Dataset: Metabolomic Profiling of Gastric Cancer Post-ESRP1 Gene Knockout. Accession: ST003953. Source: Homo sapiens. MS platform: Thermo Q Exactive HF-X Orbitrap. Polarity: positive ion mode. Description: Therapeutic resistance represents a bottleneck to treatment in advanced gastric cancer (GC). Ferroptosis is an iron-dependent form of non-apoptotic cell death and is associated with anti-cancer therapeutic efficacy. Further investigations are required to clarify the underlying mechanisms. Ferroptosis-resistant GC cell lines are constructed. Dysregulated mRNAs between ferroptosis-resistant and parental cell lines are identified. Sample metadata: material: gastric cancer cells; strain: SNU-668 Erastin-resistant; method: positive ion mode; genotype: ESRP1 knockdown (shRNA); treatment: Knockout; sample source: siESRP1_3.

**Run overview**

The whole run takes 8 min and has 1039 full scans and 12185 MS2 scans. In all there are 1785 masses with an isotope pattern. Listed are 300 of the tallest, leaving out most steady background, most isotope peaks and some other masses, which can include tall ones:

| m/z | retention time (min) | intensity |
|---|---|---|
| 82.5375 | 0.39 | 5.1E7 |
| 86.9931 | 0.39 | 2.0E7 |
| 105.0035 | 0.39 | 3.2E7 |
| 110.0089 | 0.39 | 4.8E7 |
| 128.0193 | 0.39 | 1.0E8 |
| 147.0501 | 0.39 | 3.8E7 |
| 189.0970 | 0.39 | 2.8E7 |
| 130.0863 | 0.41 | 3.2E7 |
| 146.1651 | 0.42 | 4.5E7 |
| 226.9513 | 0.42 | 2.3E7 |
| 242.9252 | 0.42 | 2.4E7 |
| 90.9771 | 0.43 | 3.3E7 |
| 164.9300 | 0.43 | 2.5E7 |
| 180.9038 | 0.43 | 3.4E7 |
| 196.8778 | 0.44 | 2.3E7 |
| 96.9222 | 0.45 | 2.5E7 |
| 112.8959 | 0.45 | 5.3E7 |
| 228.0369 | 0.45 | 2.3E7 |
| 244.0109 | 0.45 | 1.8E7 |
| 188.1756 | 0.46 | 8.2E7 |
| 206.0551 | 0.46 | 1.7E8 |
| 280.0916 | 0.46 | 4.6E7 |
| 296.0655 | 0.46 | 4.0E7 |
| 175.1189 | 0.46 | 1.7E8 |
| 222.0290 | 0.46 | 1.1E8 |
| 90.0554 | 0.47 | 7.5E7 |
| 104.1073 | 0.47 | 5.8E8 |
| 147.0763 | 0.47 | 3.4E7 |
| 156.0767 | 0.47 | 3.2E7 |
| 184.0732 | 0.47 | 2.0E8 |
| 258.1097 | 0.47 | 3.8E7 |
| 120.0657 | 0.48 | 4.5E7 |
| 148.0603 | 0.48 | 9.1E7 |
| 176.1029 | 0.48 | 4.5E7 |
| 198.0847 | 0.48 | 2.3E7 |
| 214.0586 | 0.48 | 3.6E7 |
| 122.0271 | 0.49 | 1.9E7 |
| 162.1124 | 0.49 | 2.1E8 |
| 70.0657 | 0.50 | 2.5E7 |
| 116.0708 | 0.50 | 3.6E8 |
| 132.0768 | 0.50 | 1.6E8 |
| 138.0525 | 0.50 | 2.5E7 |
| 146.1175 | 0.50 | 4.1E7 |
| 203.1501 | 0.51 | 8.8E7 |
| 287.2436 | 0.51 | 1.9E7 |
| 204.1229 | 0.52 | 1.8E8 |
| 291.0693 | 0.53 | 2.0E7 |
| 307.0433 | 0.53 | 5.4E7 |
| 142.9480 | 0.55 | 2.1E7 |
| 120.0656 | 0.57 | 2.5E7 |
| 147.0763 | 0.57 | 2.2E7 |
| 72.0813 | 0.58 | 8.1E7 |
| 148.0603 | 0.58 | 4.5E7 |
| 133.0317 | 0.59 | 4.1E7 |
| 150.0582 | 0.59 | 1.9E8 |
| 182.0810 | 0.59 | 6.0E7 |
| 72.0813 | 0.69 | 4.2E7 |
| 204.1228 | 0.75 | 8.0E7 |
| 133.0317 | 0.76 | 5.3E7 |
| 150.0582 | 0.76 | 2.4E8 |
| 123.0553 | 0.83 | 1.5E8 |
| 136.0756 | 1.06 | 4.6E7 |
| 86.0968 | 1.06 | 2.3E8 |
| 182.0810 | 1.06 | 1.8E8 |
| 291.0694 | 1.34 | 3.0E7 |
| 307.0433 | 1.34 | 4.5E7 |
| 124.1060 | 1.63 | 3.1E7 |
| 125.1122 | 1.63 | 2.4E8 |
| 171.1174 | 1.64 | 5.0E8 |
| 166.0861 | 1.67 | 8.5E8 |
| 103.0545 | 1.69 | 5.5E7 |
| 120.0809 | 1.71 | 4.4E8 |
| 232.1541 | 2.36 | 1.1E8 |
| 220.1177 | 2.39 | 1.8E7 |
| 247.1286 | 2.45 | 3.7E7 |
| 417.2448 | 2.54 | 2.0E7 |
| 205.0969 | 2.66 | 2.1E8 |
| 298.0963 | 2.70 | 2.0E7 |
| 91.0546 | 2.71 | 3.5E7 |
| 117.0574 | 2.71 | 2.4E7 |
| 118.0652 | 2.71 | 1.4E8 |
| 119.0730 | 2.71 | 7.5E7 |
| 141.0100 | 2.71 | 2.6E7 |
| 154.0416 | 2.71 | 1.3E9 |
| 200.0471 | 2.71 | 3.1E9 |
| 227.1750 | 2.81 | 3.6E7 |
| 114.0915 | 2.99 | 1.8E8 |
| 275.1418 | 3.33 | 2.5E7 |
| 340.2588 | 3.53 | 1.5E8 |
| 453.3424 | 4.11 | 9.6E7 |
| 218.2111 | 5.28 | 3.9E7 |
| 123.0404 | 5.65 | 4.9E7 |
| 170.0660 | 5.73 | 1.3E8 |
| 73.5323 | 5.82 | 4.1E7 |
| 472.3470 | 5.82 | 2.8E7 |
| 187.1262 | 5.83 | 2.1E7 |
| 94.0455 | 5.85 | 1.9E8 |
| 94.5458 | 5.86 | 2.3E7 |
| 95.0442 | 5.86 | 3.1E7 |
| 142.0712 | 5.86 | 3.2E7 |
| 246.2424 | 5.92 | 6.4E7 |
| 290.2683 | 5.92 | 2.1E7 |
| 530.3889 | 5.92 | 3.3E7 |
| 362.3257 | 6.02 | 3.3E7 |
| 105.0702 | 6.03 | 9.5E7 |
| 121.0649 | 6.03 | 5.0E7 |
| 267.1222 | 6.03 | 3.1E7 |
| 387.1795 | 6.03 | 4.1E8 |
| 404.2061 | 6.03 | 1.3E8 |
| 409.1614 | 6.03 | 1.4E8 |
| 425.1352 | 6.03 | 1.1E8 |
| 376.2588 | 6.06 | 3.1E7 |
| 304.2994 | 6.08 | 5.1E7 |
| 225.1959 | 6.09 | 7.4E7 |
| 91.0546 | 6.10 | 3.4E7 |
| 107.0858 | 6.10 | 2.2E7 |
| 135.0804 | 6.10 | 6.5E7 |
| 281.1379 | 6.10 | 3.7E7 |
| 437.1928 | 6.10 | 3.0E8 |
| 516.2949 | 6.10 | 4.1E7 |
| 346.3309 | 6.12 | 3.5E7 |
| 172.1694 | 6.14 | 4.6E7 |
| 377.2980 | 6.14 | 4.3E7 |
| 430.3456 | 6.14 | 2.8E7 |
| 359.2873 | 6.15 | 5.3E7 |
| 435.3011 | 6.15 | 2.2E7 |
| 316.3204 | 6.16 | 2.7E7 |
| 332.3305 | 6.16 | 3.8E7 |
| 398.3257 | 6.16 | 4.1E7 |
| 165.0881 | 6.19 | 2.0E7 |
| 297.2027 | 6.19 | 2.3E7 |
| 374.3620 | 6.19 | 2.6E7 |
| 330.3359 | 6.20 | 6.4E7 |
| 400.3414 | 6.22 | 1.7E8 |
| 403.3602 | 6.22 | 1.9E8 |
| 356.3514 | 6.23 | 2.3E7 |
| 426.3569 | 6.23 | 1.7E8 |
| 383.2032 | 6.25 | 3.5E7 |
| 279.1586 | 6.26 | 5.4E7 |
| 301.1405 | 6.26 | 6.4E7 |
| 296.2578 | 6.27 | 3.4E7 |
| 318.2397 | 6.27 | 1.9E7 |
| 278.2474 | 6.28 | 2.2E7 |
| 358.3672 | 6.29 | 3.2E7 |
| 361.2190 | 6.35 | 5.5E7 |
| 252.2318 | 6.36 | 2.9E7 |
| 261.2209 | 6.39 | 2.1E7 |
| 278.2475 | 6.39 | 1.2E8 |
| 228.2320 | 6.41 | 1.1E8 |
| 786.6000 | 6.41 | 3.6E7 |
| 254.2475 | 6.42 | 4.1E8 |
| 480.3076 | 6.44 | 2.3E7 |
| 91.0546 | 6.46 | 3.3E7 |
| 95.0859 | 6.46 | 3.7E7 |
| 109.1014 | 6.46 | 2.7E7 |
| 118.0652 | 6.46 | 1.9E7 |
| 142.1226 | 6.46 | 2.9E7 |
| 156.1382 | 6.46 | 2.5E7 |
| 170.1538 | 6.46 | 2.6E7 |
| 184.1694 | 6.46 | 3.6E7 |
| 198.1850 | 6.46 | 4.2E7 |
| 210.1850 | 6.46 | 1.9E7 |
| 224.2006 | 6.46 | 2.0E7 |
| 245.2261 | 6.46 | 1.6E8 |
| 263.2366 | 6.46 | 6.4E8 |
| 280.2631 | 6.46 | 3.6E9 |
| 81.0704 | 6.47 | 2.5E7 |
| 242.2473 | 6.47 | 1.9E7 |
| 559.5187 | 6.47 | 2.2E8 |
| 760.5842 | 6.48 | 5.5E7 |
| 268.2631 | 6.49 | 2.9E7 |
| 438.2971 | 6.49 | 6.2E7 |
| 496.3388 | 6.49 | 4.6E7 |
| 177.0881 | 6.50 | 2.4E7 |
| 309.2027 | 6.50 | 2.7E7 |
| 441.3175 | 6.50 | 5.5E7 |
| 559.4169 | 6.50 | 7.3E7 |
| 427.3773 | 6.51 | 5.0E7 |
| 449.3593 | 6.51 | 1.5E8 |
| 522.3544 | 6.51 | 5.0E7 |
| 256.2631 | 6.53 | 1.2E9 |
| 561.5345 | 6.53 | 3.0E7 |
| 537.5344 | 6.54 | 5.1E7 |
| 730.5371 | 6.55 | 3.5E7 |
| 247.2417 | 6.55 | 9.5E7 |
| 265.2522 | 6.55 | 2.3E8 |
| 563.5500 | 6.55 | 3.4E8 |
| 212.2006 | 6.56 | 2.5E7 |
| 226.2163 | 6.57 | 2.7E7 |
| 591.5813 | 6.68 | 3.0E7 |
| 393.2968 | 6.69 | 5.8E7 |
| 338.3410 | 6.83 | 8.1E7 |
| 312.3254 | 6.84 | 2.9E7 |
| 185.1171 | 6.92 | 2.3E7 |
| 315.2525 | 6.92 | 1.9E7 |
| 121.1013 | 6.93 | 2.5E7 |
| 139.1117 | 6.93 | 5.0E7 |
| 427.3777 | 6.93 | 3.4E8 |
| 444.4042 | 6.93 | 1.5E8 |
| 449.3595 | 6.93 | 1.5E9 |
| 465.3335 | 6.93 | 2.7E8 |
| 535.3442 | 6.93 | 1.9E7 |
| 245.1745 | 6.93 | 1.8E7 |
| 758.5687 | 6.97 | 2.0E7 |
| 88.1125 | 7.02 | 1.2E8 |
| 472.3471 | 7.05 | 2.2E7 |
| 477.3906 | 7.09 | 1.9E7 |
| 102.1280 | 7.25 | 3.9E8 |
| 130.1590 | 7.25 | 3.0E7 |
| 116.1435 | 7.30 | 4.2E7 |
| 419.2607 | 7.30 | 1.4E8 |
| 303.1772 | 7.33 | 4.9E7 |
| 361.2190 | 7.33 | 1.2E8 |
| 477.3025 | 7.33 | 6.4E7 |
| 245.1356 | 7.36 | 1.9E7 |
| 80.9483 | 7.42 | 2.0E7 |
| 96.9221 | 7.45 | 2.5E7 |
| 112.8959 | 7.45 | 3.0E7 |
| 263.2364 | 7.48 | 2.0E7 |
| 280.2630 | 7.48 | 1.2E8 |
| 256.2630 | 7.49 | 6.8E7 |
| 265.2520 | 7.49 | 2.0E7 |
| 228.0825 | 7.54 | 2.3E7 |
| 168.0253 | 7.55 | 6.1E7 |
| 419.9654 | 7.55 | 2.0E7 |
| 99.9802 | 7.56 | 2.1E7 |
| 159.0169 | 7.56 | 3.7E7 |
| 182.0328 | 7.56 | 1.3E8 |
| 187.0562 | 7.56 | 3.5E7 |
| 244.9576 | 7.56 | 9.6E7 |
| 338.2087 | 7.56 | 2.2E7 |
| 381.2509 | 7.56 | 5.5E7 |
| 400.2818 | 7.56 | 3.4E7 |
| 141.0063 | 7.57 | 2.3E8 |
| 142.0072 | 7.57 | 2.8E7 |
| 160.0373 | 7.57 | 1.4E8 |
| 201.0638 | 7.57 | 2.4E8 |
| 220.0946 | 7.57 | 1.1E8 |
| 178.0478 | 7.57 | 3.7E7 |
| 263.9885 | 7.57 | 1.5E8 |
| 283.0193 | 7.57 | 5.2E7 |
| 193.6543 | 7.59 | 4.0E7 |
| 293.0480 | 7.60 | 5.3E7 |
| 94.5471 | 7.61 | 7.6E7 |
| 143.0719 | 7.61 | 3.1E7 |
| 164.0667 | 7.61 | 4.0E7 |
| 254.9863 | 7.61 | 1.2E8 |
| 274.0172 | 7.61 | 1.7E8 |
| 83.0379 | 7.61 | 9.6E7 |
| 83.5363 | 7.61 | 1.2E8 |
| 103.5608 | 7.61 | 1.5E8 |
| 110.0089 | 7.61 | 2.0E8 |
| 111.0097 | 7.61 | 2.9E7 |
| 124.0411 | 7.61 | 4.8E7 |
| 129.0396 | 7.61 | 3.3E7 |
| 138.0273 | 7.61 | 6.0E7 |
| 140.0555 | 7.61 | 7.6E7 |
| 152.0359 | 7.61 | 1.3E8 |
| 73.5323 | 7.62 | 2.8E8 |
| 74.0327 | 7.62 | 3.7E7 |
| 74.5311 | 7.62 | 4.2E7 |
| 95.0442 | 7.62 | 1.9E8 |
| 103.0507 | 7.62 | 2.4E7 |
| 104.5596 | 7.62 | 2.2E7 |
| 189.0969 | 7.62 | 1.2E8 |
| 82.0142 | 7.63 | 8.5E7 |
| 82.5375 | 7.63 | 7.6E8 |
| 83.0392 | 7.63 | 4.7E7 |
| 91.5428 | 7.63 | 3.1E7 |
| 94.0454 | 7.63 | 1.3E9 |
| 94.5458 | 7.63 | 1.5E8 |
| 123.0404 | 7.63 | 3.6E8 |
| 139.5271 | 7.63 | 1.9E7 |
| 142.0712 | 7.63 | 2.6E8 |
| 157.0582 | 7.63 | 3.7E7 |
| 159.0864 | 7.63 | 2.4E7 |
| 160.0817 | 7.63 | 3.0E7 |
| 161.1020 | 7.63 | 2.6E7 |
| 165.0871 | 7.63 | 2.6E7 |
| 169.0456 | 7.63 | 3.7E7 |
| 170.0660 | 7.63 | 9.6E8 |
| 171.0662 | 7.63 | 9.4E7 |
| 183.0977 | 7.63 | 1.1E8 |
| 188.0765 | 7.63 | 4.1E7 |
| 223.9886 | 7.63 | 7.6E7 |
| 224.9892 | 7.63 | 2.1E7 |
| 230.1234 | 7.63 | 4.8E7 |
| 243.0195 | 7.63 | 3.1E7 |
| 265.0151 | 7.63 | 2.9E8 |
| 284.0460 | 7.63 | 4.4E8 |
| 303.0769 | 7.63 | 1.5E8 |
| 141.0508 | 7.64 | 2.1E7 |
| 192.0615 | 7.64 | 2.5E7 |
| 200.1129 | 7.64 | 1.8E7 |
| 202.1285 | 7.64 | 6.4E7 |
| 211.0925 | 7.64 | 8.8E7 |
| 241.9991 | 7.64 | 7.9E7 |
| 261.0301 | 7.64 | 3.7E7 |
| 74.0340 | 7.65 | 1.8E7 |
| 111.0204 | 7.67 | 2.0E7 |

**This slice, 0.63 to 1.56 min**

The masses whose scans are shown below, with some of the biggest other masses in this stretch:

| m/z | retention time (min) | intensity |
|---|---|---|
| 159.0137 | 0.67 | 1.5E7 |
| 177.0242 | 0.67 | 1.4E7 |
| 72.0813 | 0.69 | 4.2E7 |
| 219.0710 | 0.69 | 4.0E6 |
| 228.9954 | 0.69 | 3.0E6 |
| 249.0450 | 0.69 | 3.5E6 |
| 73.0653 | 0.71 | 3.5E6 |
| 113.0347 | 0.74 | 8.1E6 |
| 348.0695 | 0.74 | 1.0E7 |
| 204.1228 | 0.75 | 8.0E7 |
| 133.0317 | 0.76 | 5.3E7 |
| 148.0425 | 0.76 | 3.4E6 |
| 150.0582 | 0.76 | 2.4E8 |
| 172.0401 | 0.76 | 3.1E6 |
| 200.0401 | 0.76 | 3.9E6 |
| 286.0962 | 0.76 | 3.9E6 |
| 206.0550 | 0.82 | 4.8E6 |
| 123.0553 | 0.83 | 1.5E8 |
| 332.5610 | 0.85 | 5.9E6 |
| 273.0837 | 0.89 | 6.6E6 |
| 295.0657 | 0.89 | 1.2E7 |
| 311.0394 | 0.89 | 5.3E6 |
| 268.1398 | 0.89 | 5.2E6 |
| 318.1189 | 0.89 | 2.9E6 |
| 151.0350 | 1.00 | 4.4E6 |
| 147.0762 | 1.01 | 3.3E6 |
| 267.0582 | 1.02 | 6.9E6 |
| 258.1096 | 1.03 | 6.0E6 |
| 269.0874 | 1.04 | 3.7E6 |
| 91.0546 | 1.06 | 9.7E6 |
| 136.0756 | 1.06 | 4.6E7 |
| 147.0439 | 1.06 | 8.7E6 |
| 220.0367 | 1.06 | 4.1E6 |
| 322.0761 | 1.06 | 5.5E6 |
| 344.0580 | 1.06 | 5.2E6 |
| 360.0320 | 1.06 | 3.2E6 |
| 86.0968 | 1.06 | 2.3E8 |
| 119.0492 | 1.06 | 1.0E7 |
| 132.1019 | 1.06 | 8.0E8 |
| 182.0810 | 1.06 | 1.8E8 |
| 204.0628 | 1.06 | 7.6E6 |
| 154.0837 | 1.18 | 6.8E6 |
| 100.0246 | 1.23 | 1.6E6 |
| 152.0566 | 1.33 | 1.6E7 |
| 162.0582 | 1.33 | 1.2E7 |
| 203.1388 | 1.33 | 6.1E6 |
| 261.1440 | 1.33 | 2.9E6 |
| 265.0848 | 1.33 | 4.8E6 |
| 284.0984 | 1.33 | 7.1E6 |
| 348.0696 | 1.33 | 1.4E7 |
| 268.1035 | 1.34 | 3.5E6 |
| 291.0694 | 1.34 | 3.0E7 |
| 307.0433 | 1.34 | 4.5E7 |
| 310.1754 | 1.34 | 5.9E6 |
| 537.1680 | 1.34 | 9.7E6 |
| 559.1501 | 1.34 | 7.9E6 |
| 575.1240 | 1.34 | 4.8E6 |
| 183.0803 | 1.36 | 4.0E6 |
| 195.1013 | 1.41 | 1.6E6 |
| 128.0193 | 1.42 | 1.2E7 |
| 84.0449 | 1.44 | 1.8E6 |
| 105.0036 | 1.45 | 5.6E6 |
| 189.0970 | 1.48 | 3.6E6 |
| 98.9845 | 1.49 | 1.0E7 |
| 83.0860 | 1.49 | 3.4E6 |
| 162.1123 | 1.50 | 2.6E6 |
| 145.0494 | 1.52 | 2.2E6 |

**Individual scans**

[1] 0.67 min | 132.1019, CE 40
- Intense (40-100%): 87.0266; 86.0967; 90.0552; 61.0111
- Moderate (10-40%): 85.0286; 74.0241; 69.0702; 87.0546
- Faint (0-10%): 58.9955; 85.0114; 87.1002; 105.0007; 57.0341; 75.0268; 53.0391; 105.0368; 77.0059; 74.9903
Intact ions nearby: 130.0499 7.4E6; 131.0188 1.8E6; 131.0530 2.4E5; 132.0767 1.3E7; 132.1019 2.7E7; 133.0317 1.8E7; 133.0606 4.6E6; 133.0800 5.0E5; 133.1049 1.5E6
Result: Likely formula C6H13NO2 ([M+H]+, ion C6H14NO2+). Class: Carboxylic acids and derivatives. This scan alone may not settle the call.
Ranked candidates for C6H13NO2 [M+H]+:
Leucine, CC(C)CC(N)C(=O)O, p=26%
Isoleucine, CCC(C)C(N)C(=O)O, p=12%
Norleucine, CCCCC(N)C(=O)O, p=3%
other, p=59%
Assigned peaks:
53.0391 = C4H5+
57.0341 = C3H5O+ loss of C3H9NO
69.0702 = C5H9+ loss of CH5NO2
74.0241 = C2H4NO2+ loss of C4H10
86.0967 = C5H12N+ loss of CH2O2
90.0552 = C3H8NO2+ loss of C3H6

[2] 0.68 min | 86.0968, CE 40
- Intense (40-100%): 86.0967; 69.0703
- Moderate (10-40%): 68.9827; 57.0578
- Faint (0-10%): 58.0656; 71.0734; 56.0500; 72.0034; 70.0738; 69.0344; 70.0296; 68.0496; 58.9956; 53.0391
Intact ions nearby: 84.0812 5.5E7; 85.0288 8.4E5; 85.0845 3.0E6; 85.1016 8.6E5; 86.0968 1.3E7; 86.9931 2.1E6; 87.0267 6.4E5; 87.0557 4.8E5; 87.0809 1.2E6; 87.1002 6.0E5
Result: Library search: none. No confident formula. Mass differences fit NH3 to 69.0703. Fragments with one fitting formula: 69.0703 C5H9+, 58.0656 C3H8N+, 56.0500 C3H6N+.

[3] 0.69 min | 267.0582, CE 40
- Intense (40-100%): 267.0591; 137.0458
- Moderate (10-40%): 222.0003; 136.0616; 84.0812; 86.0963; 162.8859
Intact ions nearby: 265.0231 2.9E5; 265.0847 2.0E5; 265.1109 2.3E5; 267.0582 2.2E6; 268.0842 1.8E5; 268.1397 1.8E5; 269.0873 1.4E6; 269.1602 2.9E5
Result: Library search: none. No confident formula. Mass differences fit C2H7N to 222.0003. Fragments with one fitting formula: 137.0458 C5H5N4O+, 136.0616 C5H6N5+, 84.0812 C5H10N+.

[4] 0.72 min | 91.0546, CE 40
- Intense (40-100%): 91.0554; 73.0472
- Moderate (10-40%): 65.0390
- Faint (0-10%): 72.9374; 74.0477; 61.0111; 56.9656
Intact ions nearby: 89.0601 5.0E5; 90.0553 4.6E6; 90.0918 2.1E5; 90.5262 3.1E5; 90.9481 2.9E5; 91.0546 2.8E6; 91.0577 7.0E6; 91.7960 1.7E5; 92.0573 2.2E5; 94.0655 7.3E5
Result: Reads as siloxane background ion. The spectrum may be mixed.

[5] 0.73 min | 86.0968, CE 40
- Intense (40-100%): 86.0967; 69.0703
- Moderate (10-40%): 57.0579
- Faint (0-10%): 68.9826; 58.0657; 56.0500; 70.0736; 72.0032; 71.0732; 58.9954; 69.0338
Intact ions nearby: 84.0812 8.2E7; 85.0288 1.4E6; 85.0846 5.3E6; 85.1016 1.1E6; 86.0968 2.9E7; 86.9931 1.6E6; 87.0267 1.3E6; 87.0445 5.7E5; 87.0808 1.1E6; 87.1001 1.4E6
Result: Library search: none. No confident formula. Mass differences fit NH3 to 69.0703. Fragments with one fitting formula: 69.0703 C5H9+, 58.0657 C3H8N+, 56.0500 C3H6N+.

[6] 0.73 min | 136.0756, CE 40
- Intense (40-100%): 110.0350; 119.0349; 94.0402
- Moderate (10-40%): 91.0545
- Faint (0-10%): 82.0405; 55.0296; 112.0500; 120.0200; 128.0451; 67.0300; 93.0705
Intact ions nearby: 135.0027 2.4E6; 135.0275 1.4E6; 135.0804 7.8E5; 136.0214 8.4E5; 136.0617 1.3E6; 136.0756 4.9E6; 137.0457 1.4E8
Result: Ion formula C8H10NO+; adduct and structure open. This scan alone may not settle the call. Some main peaks are unassigned, so the spectrum may be mixed.

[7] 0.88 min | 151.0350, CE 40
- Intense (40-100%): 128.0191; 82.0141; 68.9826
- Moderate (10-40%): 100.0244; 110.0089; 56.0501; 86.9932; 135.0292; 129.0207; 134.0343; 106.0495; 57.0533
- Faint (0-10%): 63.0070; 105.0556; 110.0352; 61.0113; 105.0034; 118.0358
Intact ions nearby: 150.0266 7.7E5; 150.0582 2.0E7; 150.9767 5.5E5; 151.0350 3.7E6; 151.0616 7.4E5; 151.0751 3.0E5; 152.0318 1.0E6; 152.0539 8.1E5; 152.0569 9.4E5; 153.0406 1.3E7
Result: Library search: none. No confident formula.

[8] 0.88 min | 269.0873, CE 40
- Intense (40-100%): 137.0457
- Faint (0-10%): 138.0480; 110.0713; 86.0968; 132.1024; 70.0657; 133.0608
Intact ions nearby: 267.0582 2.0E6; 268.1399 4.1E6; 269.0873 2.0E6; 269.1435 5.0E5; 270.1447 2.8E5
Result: [M+H]+ of C10H12N4O5, probably Inosine, O=c1nc[nH]c2c1ncn2C1OC(CO)C(O)C1O. Class: Purine nucleosides.
Ranked candidates for C10H12N4O5 [M+H]+:
Inosine, O=c1nc[nH]c2c1ncn2C1OC(CO)C(O)C1O, p=87%
other, p=13%
Assigned peaks:
70.0657 = C4H8N+
110.0713 = C5H8N3+
137.0457 = C5H5N4O+ (piece *n1cnc2c(=O)nc[nH]c21)

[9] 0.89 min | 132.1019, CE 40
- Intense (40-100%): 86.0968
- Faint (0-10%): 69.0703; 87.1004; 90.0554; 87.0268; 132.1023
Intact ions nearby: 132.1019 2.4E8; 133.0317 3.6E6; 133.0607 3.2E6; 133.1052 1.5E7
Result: Tentatively Leucine, CC(C)CC(N)C(=O)O or a related isomer (C6H13NO2, [M+H]+). Class: Carboxylic acids and derivatives.
Assigned peaks:
69.0703 = C5H9+ loss of CH5NO2
86.0968 = C5H12N+ loss of CH2O2
90.0554 = C3H8NO2+ loss of C3H6
132.1023 = precursor

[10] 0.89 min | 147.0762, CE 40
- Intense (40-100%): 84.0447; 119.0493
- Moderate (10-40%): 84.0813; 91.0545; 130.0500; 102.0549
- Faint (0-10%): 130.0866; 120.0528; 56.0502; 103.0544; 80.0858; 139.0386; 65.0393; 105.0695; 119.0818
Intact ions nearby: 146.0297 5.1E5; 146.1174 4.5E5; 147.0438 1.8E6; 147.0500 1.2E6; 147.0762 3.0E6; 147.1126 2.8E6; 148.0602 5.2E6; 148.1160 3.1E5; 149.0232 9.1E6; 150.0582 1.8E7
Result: [M+H]+ of C5H10N2O3, probably Glutamine, NC(=O)CCC(N)C(=O)O. Class: Carboxylic acids and derivatives. The spectrum may be mixed.
Ranked candidates for C5H10N2O3 [M+H]+:
Glutamine, NC(=O)CCC(N)C(=O)O, p=80%
other, p=20%
Assigned peaks:
56.0502 = C3H6N+ loss of C2H5NO3
84.0447 = C4H6NO+ loss of CH5NO2
102.0549 = C4H8NO2+ loss of CH3NO
130.0500 = C5H8NO3+ loss of NH3

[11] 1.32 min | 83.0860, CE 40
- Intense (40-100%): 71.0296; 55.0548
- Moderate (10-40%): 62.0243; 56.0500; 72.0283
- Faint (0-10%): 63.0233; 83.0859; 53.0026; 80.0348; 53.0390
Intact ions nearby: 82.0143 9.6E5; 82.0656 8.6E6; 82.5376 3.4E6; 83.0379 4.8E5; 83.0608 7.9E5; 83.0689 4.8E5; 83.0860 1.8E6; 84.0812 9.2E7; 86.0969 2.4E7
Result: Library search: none. No confident formula. Mass differences fit C2H4 to 55.0548. Fragments with one fitting formula: 55.0548 C4H7+. The spectrum may be mixed.

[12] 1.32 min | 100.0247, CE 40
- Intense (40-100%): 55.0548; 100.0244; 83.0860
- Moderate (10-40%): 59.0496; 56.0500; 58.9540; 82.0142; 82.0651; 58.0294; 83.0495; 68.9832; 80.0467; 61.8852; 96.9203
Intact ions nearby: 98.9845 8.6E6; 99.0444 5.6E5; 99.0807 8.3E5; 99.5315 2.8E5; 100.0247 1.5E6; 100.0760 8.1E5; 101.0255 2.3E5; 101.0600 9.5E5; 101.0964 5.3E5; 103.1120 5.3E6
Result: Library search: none. No confident formula. Mass differences fit H2O to 82.0142, CH5N to 68.9832.

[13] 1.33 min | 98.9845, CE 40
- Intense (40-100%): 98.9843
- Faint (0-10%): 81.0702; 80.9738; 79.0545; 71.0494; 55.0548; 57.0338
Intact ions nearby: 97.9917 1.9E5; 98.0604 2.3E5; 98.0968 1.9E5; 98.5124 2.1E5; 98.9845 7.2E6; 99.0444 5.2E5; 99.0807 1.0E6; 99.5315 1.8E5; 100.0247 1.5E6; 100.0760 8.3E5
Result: Ion formula H4O4P+; adduct and structure open. Possibly formed in the source.

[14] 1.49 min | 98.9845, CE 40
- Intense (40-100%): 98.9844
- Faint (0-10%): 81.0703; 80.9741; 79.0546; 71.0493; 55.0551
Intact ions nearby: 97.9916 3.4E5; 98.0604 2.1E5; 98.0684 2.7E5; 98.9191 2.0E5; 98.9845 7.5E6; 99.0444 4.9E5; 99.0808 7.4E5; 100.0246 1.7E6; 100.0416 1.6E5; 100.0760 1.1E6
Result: Ion formula H4O4P+; adduct and structure open. Possibly formed in the source.

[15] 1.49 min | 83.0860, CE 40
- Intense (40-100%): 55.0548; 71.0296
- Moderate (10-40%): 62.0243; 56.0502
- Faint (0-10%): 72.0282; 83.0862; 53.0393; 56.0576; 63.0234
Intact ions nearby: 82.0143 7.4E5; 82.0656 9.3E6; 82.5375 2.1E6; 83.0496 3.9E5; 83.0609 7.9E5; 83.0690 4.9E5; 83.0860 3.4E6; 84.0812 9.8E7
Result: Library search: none. No confident formula. Mass differences fit C2H4 to 55.0548. Fragments with one fitting formula: 55.0548 C4H7+. The spectrum may be mixed.

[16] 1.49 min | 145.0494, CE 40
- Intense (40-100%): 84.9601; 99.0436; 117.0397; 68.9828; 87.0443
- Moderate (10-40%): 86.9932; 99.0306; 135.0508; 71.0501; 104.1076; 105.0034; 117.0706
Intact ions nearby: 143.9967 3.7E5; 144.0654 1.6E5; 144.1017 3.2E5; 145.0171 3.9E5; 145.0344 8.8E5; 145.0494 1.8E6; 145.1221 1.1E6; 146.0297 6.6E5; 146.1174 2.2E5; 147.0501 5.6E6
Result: Ion formula C6H9O4+; adduct and structure open. Some main peaks are unassigned, so the spectrum may be mixed. The spectrum may be mixed.

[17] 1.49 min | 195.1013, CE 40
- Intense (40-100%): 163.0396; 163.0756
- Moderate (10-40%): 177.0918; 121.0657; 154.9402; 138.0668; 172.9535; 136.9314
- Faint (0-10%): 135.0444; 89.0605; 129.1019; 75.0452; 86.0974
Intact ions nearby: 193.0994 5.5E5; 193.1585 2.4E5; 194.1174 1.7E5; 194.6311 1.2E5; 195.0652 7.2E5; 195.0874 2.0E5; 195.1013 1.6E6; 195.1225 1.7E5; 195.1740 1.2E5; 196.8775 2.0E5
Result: Likely formula C11H14O3 ([M+H]+, ion C11H15O3+).

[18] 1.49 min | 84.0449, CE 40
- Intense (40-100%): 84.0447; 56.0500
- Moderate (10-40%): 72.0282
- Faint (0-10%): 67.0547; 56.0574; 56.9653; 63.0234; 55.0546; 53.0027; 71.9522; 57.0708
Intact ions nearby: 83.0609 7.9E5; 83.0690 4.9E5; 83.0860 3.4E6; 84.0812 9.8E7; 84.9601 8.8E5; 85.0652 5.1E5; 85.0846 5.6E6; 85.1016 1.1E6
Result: Likely formula C4H5NO ([M+H]+, ion C4H6NO+). The spectrum may be mixed.

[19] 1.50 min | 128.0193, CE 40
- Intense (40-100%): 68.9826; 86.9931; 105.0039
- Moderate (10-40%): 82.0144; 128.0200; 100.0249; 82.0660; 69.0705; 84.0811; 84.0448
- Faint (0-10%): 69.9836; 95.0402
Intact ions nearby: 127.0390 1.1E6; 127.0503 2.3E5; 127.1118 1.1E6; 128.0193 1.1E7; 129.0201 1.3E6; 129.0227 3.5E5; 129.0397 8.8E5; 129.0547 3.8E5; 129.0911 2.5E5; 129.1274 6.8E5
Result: Likely magnesium adduct ion: MgC3H6NO3+.

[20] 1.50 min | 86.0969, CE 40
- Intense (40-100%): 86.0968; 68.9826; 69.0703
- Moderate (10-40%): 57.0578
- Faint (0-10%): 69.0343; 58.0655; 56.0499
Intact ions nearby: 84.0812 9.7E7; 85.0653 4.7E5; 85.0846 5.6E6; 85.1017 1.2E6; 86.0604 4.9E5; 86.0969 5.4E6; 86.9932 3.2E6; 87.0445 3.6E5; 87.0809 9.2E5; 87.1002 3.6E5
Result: This mass peaks at the same time as that of scan 9, which has this ion among its fragments, so it may be a piece broken off in the ion source. Without that clue: Likely formula C5H11N ([M+H]+, ion C5H12N+).

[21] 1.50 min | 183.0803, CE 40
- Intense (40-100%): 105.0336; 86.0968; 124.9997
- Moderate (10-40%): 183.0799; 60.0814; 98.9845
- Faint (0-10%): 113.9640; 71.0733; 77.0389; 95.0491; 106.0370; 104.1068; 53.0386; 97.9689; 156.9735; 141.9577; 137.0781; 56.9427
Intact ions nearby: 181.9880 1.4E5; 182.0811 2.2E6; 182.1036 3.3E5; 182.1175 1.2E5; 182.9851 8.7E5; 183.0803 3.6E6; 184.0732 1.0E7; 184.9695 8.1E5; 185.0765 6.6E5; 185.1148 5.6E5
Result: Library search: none. No confident formula. Mass differences fit C6H6 to 105.0336. Fragments with one fitting formula: 86.0968 C5H12N+, 77.0389 C6H5+, 60.0814 C3H10N+.

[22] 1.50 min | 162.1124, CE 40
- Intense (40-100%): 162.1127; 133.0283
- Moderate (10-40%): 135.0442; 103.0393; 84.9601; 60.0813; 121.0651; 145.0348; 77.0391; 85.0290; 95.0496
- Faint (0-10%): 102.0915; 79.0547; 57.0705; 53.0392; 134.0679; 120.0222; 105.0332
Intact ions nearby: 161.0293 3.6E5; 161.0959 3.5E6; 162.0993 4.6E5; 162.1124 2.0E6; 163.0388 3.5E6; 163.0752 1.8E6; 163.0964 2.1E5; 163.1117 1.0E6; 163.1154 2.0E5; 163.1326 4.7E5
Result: Ion formula C7H16NO3+; adduct and structure open.

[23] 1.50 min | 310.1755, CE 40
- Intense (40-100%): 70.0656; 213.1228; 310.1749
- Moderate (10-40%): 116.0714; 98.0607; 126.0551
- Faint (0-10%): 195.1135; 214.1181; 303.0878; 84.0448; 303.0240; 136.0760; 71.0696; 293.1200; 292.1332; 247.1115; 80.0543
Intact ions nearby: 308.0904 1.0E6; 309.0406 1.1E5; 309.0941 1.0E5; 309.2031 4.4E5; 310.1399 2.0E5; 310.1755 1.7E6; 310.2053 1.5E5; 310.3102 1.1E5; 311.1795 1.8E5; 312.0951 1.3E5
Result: [M+H]+ of C15H23N3O4; probably Pro-Pro-Pro, O=C(O)C1CCCN1C(=O)C1CCCN1C(=O)C1CCCN1 or a near isomer. Class: Polypeptides.
Assigned peaks:
70.0656 = C4H8N+
84.0448 = C4H6NO+
98.0607 = C5H8NO+
116.0714 = C5H10NO2+
126.0551 = C6H8NO2+
136.0760 = C8H10NO+
195.1135 = C10H15N2O2+
213.1228 = C10H17N2O3+ loss of C5H7NO
214.1181 = C9H16N3O3+ loss of C6H8O
310.1749 = precursor

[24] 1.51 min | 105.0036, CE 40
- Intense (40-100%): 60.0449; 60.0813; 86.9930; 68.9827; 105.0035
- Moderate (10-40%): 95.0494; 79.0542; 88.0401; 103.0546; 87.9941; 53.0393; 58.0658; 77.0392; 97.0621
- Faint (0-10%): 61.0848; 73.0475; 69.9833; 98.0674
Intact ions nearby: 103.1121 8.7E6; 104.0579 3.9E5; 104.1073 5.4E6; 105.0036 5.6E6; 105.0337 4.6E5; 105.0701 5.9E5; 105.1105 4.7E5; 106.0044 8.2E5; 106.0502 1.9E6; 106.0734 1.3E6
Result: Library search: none. No confident formula. Mass differences fit H2O to 86.9930, 2 H2O to 68.9827.

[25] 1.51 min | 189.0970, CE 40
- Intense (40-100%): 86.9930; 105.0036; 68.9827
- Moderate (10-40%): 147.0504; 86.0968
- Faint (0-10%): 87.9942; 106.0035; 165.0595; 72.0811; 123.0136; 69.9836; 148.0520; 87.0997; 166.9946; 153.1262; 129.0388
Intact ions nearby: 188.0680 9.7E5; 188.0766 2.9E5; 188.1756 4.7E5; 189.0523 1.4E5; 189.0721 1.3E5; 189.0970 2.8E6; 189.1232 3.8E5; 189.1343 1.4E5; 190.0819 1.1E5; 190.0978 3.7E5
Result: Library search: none. No confident formula. Mass differences fit C3H6 to 147.0504.

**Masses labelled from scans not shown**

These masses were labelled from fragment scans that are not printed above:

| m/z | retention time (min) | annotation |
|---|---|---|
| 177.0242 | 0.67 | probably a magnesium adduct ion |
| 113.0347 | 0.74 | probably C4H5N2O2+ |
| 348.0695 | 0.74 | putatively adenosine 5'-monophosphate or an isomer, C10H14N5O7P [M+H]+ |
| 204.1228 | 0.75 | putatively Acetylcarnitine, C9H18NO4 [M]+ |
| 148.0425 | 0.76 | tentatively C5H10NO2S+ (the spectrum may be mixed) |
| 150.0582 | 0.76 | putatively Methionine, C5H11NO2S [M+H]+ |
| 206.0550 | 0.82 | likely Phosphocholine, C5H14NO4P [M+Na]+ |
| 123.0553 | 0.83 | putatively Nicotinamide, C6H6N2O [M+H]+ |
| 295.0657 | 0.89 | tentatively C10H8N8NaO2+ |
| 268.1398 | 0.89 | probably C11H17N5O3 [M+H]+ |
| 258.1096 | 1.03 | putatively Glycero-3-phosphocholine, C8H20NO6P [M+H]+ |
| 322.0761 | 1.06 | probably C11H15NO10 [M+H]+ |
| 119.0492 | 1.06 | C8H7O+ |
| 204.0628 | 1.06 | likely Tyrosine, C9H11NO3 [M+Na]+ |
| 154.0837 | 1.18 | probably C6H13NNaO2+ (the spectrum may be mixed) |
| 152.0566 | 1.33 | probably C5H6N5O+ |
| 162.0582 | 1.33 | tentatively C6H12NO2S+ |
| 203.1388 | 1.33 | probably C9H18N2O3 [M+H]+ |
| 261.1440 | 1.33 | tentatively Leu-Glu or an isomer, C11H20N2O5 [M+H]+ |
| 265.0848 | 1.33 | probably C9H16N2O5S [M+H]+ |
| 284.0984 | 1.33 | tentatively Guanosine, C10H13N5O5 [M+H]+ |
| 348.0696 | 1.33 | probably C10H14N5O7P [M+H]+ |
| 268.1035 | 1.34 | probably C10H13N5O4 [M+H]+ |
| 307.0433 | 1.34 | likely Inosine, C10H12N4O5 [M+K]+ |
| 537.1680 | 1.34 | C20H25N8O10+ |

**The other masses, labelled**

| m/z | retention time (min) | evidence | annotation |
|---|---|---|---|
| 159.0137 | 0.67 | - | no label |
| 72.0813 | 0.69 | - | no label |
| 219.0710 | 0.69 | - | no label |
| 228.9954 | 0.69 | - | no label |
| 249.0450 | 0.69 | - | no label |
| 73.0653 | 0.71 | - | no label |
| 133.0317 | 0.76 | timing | probably [M+H-NH3]+ of the molecule that gives 150.0582 (putatively Methionine) |
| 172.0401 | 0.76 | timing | probably [M+Na]+ of the molecule that gives 150.0582 (putatively Methionine) |
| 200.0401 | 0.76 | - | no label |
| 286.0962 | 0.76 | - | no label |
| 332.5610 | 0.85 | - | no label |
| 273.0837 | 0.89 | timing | probably [M+H]+ of the molecule that gives 295.0657 (tentatively C10H8N8O2) |
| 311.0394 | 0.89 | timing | probably [M+K]+ of the molecule that gives 295.0657 (tentatively C10H8N8O2) |
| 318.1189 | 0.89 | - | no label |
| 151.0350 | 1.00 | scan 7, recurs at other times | no label (perhaps background, or a peak's tail) |
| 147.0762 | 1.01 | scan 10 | likely Glutamine, C5H10N2O3 [M+H]+ (the spectrum may be mixed) |
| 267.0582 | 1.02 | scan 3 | no label |
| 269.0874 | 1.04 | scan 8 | likely Inosine, C10H12N4O5 [M+H]+ |
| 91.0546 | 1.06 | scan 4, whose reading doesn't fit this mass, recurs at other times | no label (perhaps background, or a peak's tail) |
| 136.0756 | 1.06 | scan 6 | probably C8H10NO+ (the spectrum may be mixed) |
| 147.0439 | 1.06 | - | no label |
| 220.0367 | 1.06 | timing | probably [M+K]+ of the molecule that gives 204.0628 (likely Tyrosine) |
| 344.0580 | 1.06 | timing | probably [M+Na]+ of the molecule that gives 322.0761 (C11H15NO10) |
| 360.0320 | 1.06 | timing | probably [M+K]+ of the molecule that gives 322.0761 (C11H15NO10) |
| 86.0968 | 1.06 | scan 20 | probably C5H11N [M+H]+ |
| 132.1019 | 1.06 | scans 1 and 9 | tentatively Leucine or an isomer, C6H13NO2 [M+H]+ |
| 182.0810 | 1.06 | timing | probably [M+H]+ of the molecule that gives 204.0628 (likely Tyrosine) |
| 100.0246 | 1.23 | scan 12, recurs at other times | no label (perhaps background, or a peak's tail) |
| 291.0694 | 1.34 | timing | probably [M+Na]+ of the molecule that gives 307.0433 (likely Inosine) |
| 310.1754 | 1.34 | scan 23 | likely Pro-Pro-Pro or an isomer, C15H23N3O4 [M+H]+ |
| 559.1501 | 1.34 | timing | probably [2M+Na]+ of the molecule that gives 307.0433 (likely Inosine) |
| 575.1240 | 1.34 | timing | probably [2M+K]+ of the molecule that gives 307.0433 (likely Inosine) |
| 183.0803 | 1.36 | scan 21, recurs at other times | no label (perhaps background, or a peak's tail) |
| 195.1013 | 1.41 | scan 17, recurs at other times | probably C11H14O3 [M+H]+ (perhaps background, or a peak's tail) |
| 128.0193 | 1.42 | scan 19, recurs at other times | probably a magnesium adduct ion (perhaps background, or a peak's tail) |
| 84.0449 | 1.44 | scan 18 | probably C4H5NO [M+H]+ (the spectrum may be mixed) |
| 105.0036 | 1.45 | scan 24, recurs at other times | no label (perhaps background, or a peak's tail) |
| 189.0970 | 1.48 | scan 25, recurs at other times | no label (perhaps background, or a peak's tail) |
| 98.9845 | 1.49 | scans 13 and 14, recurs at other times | probably H4O4P+ (perhaps background, or a peak's tail) |
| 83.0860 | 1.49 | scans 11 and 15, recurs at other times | no label (perhaps background, or a peak's tail) |
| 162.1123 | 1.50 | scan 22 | probably C7H16NO3+ |
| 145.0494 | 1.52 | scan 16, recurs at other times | probably C6H9O4+ (the spectrum may be mixed) (perhaps background, or a peak's tail) |

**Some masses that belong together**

- At 0.76 min, 3 masses probably come from one molecule, putatively Methionine (C5H11NO2S): 150.0582 [M+H]+, 172.0401 [M+Na]+ and 133.0317 [M+H-NH3]+.
- At 0.89 min, 3 masses probably come from one molecule, C10H8N8O2: 295.0657 [M+Na]+, 273.0837 [M+H]+ and 311.0394 [M+K]+.
- At 1.06 min, 3 masses probably come from one molecule, C11H15NO10: 322.0761 [M+H]+, 344.0580 [M+Na]+ and 360.0320 [M+K]+.
- At 1.06 min, 3 masses probably come from one molecule, likely Tyrosine (C9H11NO3): 204.0628 [M+Na]+, 182.0810 [M+H]+ and 220.0367 [M+K]+.
- At 1.34 min, 4 masses probably come from one molecule, likely Inosine (C10H12N4O5): 307.0433 [M+K]+, 291.0694 [M+Na]+, 559.1501 [2M+Na]+ and 575.1240 [2M+K]+.